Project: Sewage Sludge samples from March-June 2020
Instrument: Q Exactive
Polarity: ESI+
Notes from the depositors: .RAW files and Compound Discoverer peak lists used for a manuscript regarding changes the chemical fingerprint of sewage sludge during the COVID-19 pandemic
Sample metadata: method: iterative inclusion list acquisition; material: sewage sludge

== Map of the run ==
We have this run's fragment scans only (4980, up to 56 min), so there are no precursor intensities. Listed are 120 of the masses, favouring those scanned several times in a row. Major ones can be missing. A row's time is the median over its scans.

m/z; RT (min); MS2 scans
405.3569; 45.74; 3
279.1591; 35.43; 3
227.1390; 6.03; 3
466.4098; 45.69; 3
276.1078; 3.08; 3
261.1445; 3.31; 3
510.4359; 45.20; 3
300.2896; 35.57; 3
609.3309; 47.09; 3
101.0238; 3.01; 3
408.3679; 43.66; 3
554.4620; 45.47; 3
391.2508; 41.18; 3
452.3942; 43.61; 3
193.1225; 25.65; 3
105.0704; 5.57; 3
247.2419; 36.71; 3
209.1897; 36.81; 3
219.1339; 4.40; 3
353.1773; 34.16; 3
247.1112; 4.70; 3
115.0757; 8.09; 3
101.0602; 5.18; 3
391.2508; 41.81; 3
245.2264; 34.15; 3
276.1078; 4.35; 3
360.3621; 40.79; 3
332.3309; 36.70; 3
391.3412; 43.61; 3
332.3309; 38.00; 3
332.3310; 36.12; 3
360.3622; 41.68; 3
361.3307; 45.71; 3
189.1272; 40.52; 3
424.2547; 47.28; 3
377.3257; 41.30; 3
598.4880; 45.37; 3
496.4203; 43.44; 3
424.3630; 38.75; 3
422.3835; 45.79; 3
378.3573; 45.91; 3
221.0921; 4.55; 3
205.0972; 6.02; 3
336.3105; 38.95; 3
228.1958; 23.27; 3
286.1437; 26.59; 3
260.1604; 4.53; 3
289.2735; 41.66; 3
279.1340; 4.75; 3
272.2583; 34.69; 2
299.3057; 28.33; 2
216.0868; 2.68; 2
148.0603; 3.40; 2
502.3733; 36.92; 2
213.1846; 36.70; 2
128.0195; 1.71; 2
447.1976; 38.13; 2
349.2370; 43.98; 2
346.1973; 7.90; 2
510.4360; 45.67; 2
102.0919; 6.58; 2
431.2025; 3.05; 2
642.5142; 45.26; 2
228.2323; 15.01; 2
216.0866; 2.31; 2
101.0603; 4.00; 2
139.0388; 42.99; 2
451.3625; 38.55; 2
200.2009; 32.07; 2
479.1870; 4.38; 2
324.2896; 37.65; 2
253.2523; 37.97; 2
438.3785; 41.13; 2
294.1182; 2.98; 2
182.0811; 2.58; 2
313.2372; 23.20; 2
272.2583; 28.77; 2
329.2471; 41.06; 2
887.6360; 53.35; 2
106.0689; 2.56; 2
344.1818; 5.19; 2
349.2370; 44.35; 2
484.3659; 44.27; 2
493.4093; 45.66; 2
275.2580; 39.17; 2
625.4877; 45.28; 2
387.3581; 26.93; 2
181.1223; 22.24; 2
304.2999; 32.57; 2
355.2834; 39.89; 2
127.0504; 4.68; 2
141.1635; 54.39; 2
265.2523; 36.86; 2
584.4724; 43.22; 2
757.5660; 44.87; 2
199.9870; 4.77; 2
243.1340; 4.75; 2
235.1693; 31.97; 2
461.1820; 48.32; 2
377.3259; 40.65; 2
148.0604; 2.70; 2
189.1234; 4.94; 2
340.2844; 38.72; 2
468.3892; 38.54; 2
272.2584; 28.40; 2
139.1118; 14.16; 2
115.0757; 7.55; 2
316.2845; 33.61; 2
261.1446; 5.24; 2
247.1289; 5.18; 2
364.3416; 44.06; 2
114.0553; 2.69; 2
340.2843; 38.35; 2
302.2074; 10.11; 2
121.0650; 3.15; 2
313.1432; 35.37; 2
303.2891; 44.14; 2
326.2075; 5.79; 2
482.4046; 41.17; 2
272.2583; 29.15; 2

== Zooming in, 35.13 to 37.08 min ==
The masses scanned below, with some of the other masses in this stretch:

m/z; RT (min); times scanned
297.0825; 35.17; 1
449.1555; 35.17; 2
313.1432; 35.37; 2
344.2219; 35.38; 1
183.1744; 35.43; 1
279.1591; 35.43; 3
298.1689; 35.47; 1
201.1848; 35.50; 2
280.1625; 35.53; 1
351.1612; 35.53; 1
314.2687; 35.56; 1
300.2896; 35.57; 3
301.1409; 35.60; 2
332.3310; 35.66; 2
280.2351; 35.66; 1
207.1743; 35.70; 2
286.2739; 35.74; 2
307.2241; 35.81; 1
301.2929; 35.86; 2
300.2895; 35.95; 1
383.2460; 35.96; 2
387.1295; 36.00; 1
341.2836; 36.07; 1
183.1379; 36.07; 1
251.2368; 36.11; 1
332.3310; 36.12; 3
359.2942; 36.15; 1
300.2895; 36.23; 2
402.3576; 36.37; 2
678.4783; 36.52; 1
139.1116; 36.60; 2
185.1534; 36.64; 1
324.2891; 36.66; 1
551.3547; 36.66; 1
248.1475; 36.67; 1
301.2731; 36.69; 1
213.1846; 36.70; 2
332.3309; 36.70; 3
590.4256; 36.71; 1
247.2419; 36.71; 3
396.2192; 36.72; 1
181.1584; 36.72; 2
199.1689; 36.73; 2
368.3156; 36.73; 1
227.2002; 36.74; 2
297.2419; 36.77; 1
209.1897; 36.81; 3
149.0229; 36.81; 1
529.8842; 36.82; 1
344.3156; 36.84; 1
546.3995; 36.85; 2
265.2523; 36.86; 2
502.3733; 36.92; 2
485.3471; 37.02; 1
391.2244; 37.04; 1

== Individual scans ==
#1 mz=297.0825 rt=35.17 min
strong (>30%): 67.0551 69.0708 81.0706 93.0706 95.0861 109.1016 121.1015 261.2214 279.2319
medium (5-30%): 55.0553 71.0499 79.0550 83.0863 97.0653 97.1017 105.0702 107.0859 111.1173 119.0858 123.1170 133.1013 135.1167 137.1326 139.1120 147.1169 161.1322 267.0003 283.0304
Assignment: Fragments with one fitting formula: 97.0653 C6H9O+, 95.0861 C7H11+, 93.0706 C7H9+, 81.0706 C6H9+, 79.0550 C6H7+. No formula scored well. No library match.

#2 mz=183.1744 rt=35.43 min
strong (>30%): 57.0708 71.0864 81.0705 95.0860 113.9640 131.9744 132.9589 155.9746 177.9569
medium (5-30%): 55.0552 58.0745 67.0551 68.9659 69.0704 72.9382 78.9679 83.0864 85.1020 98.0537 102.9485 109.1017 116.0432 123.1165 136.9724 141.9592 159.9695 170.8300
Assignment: Tentatively Dodecanoic acid, CCCCCCCCCCCC(=O)O or a related isomer (C12H24O2, [M+H-H2O]+). Much of the strong signal is not assigned to this ion.

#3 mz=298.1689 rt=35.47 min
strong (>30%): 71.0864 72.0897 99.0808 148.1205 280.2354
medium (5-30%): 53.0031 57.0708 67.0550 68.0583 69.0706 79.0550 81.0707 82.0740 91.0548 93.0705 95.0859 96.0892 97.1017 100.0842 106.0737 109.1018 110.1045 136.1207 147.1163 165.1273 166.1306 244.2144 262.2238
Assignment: Fragments with one fitting formula: 99.0808 C6H11O+, 95.0859 C7H11+, 91.0548 C7H7+, 81.0707 C6H9+, 69.0706 C5H9+. No formula scored well. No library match.

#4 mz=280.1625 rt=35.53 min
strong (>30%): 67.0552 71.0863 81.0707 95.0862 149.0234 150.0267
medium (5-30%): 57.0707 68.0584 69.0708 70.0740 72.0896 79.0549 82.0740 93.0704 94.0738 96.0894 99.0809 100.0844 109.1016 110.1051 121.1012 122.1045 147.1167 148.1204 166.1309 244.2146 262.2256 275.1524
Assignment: Losses from the precursor: C5H8O4 to 148.1204. Likely formula C16H22O4 ([M+H]+, ion C16H23O4+). The selected precursor is its M+1 isotope peak.

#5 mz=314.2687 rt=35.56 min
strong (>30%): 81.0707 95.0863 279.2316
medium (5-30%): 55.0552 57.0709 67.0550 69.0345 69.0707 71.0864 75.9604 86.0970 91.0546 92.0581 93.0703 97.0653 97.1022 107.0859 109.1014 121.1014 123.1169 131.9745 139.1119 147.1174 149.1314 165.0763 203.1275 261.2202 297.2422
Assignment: Losses from the precursor: NH3 to 297.2422, H2O + NH3 to 279.2316. Likely formula C18H32O3 ([M+NH4]+, ion C18H36NO3+).

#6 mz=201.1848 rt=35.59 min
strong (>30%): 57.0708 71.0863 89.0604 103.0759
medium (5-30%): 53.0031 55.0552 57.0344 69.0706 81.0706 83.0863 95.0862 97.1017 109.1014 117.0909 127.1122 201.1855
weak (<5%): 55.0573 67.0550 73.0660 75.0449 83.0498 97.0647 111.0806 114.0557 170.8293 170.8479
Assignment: Tentatively Dodecanoic acid, CCCCCCCCCCCC(=O)O or a related isomer (C12H24O2, [M+H]+).

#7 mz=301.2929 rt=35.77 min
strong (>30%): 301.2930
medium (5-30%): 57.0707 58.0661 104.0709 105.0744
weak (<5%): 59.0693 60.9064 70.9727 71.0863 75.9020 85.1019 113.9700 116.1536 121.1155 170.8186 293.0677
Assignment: The ion is C18H38NO2+. The selected precursor is its M+1 isotope peak.

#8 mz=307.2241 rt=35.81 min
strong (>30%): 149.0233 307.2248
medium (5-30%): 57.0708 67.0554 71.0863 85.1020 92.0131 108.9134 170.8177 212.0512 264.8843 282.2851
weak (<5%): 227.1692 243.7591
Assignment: Fragments with one fitting formula: 85.1020 C6H13+, 71.0863 C5H11+. No formula scored well. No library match.

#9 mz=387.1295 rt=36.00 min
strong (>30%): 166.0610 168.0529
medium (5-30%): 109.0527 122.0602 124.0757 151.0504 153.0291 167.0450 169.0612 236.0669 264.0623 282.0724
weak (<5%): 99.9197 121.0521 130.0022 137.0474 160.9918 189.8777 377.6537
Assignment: Tentatively COc1ccc(N=NC(C(C)=O)C(=O)Nc2ccccc2OC)c([N+](=O)[O-])c1 or a related isomer (C18H18N4O6, [M+H]+).
Chance of each structure for C18H18N4O6 [M+H]+:
COc1ccc(N=NC(C(C)=O)C(=O)Nc2ccccc2OC)c([N+](=O)[O-])c1 0.33
COc1cc([N+](=O)[O-])ccc1N=NC(C(C)=O)C(=O)Nc1ccccc1OC 0.23
none of these 0.44

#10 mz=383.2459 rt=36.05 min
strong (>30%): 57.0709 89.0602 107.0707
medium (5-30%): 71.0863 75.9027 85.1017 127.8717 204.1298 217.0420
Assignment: Tentatively 2-(2-tetradecoxyethoxy)ethyl hydrogen sulfate, CCCCCCCCCCCCCCOCCOCCOS(=O)(=O)O or a related isomer (C18H38O6S, [M+H]+). Class: Organic sulfuric acids and derivatives.

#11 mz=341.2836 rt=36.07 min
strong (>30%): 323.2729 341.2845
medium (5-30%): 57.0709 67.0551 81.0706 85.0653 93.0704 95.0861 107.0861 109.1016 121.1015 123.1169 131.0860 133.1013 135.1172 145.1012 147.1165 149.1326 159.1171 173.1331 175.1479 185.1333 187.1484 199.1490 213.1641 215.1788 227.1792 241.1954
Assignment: The ion is C24H37O+.
Chance of each structure:
CC(CCC=O)C1CCC2C3CCC4CC(O)CCC4(C)C3=CCC12C as [M+H-H2O]+ 0.04
CC(=O)CCCC1CCC2C3CC=C4CC(O)CCC4(C)C3CCC12C as [M+H-H2O]+ 0.03
Lithocholic acid, CC(CCC(=O)O)C1CCC2C3CCC4CC(O)CCC4(C)C3CCC12C as [M+H-2H2O]+ 0.03
none of these 0.90

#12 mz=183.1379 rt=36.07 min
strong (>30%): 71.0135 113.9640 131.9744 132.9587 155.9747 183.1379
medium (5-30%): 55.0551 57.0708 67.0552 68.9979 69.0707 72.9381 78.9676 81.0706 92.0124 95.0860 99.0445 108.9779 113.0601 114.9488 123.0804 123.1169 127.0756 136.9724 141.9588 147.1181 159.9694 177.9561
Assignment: Ion formula probably C11H19O2+. The call may need more than this one scan. Much of the strong signal is not assigned to this ion.

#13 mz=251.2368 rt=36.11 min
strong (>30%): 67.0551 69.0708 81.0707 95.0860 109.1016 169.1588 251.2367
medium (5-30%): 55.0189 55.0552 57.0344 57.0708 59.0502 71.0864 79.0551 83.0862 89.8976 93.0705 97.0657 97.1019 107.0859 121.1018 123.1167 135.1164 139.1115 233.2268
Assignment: Losses from the precursor: H2O to 233.2268. Likely formula C17H30O ([M+H]+, ion C17H31O+).
Chance of each structure for C17H30O [M+H]+:
CCCCCCCCC(=O)C=CC1CCCCC1 (in silico) 0.11
none of these 0.89

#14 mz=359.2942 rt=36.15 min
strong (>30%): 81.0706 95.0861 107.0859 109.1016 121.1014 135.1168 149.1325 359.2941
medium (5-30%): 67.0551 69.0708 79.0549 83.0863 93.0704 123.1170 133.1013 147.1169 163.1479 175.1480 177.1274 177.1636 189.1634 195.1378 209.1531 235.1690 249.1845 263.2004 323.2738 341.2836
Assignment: Losses from the precursor: 2 H2O to 323.2738. [M+H-H2O]+ of C24H40O3; probably Lithocholic acid, CC(CCC(=O)O)C1CCC2C3CCC4CC(O)CCC4(C)C3CCC12C or a near isomer. Class: Steroids and steroid derivatives.
Chance of each structure for C24H40O3 [M+H-H2O]+:
Lithocholic acid, CC(CCC(=O)O)C1CCC2C3CCC4CC(O)CCC4(C)C3CCC12C 0.47
CC(CCC(=O)O)C1CCC2C3CCC4CCCC(O)C4(C)C3CCC12C 0.04
7alpha-Hydroxy-5beta-cholan-24-oic Acid, CC(CCC(=O)O)C1CCC2C3C(O)CC4CCCCC4(C)C3CCC12C 0.03
none of these 0.46

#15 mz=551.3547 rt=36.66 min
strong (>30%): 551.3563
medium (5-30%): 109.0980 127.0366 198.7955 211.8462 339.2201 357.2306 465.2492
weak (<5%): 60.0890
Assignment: Ion formula probably C29H52NaO8+. This ion alone may not settle the call.

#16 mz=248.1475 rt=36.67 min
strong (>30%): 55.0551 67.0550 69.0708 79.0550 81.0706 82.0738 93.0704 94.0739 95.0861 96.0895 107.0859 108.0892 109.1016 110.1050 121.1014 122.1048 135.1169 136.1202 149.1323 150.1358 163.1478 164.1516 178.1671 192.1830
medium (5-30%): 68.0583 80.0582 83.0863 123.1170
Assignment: Fragments with one fitting formula: 135.1169 C10H15+, 121.1014 C9H13+, 95.0861 C7H11+, 93.0704 C7H9+, 81.0706 C6H9+. No formula scored well. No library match.

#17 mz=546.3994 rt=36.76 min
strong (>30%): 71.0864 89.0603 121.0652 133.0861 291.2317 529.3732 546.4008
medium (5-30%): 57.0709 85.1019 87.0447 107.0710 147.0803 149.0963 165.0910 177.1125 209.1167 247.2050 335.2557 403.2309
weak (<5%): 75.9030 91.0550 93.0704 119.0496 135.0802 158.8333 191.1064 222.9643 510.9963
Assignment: [M+NH4]+ of C29H52O8; best candidate, uncertain: CCCCCCCCCc1ccc(OCCOCCOCCOCCOCCOCCOCCO)cc1. Class: Phenol ethers.
Chance of each structure for C29H52O8 [M+NH4]+:
CCCCCCCCCc1ccc(OCCOCCOCCOCCOCCOCCOCCO)cc1 0.56
CCCCCCC(C)(C)c1ccc(OCCOCCOCCOCCOCCOCCOCCO)cc1 0.09
CCC(C)CCC(CC)c1ccc(OCCOCCOCCOCCOCCOCCOCCO)cc1 0.04
none of these 0.31

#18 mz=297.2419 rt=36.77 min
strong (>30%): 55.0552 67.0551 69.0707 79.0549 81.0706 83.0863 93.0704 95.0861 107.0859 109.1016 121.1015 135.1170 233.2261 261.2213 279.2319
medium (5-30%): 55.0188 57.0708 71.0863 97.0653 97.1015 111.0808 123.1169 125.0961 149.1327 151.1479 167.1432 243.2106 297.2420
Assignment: Losses from the precursor: H2O to 279.2319, 2 H2O to 261.2213, 3 H2O to 243.2106, CH2O2 + H2O to 233.2261. The ion is C18H33O3+.

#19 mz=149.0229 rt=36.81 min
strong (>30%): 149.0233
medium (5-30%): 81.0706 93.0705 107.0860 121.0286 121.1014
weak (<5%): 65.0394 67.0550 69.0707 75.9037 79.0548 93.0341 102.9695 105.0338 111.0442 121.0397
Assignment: Losses from the precursor: CO to 121.0286. The ion is C8H5O3+.

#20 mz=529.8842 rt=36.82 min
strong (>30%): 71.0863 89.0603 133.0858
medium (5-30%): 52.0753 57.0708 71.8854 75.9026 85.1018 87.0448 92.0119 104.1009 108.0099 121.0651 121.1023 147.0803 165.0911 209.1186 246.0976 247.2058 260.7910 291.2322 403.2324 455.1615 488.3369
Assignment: Fragments with one fitting formula: 121.0651 C8H9O+, 89.0603 C4H9O2+, 87.0448 C4H7O2+, 85.1018 C6H13+, 71.0863 C5H11+. No formula scored well. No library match.

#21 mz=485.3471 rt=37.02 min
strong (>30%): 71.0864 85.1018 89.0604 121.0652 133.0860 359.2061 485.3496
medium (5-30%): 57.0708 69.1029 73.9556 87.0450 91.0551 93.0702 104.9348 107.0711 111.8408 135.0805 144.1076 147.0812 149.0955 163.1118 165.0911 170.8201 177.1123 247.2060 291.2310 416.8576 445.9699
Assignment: Tentatively CCCCCCCCCc1ccc(OCCOCCOCCOCCOCCOCCO)cc1 or a related isomer (C27H48O7, [M+H]+). Class: Phenol ethers.
Chance of each structure for C27H48O7 [M+H]+:
CCCCCCCCCc1ccc(OCCOCCOCCOCCOCCOCCO)cc1 0.32
CCCCCCC(C)(C)c1ccc(OCCOCCOCCOCCOCCOCCO)cc1 0.12
CCC(C)CCC(CC)c1ccc(OCCOCCOCCOCCOCCOCCO)cc1 0.04
none of these 0.52

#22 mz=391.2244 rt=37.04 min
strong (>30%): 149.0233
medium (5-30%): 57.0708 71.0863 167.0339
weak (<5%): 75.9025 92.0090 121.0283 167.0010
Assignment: Ion formula probably C21H36KO4+. This ion alone may not settle the call.

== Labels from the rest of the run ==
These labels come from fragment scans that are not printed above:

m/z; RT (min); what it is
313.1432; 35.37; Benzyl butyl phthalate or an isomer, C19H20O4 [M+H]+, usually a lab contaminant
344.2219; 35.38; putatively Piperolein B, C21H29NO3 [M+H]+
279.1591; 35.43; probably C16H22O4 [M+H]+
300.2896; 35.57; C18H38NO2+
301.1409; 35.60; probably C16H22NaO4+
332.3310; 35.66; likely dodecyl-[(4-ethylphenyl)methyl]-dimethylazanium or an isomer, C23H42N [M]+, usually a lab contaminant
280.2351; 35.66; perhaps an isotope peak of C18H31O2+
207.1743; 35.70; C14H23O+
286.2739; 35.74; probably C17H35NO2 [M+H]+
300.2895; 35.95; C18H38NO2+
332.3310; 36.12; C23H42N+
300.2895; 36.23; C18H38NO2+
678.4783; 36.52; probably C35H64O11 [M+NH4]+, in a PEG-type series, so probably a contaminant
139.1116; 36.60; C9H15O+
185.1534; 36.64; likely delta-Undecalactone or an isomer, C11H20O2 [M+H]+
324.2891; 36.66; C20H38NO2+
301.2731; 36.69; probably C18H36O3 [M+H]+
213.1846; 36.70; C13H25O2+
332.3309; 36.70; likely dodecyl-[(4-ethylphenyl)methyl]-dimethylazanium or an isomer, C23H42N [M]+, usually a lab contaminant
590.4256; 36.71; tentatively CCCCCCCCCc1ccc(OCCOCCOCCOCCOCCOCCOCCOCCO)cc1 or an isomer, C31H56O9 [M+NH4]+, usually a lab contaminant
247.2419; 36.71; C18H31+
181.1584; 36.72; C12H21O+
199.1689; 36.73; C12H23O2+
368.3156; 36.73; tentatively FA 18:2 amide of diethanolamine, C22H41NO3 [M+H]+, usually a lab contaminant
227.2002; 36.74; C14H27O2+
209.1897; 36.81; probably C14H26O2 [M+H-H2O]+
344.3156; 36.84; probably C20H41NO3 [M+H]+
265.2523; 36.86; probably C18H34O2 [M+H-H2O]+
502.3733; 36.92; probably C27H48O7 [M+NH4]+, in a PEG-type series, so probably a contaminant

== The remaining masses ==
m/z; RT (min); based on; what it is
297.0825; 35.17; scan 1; unknown
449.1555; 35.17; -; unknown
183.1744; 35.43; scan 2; tentatively Dodecanoic acid or an isomer, C12H24O2 [M+H-H2O]+ (the spectrum may be mixed)
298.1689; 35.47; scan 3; unknown
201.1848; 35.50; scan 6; tentatively Dodecanoic acid or an isomer, C12H24O2 [M+H]+
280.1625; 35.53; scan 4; perhaps an isotope peak of C16H23O4+
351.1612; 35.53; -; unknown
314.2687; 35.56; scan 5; probably C18H32O3 [M+NH4]+
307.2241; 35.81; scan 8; unknown
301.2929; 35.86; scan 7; perhaps an isotope peak of C18H38NO2+
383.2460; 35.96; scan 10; tentatively 2-(2-tetradecoxyethoxy)ethyl hydrogen sulfate or an isomer, C18H38O6S [M+H]+, usually a lab contaminant
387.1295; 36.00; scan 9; tentatively COc1ccc(N=NC(C(C)=O)C(=O)Nc2ccccc2OC)c([N+](=O)[O-])c1 or an isomer, C18H18N4O6 [M+H]+, usually a lab contaminant
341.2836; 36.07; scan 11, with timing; probably [M+H-2H2O]+ of the molecule that gives 359.2942 (likely Lithocholic acid or an isomer)
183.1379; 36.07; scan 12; tentatively C11H19O2+ (the spectrum may be mixed)
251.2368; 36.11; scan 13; probably C17H30O [M+H]+
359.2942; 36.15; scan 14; likely Lithocholic acid or an isomer, C24H40O3 [M+H-H2O]+
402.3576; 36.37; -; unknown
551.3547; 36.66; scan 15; tentatively C29H52NaO8+
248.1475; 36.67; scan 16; unknown
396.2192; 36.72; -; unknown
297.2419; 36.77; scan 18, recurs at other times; C18H33O3+ (perhaps background, or a peak's tail)
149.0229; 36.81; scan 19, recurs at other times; probably C8H5O3+ (perhaps background, or a peak's tail)
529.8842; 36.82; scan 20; unknown
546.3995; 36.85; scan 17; tentatively CCCCCCCCCc1ccc(OCCOCCOCCOCCOCCOCCOCCO)cc1, C29H52O8 [M+NH4]+, usually a lab contaminant
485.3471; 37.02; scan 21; tentatively CCCCCCCCCc1ccc(OCCOCCOCCOCCOCCOCCO)cc1 or an isomer, C27H48O7 [M+H]+, usually a lab contaminant
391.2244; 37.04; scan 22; tentatively C21H36KO4+

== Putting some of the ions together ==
- At 36.15 min, 2 masses probably come from one molecule, likely Lithocholic acid or an isomer (C24H40O3): 359.2942 [M+H-H2O]+ and 341.2836 [M+H-2H2O]+.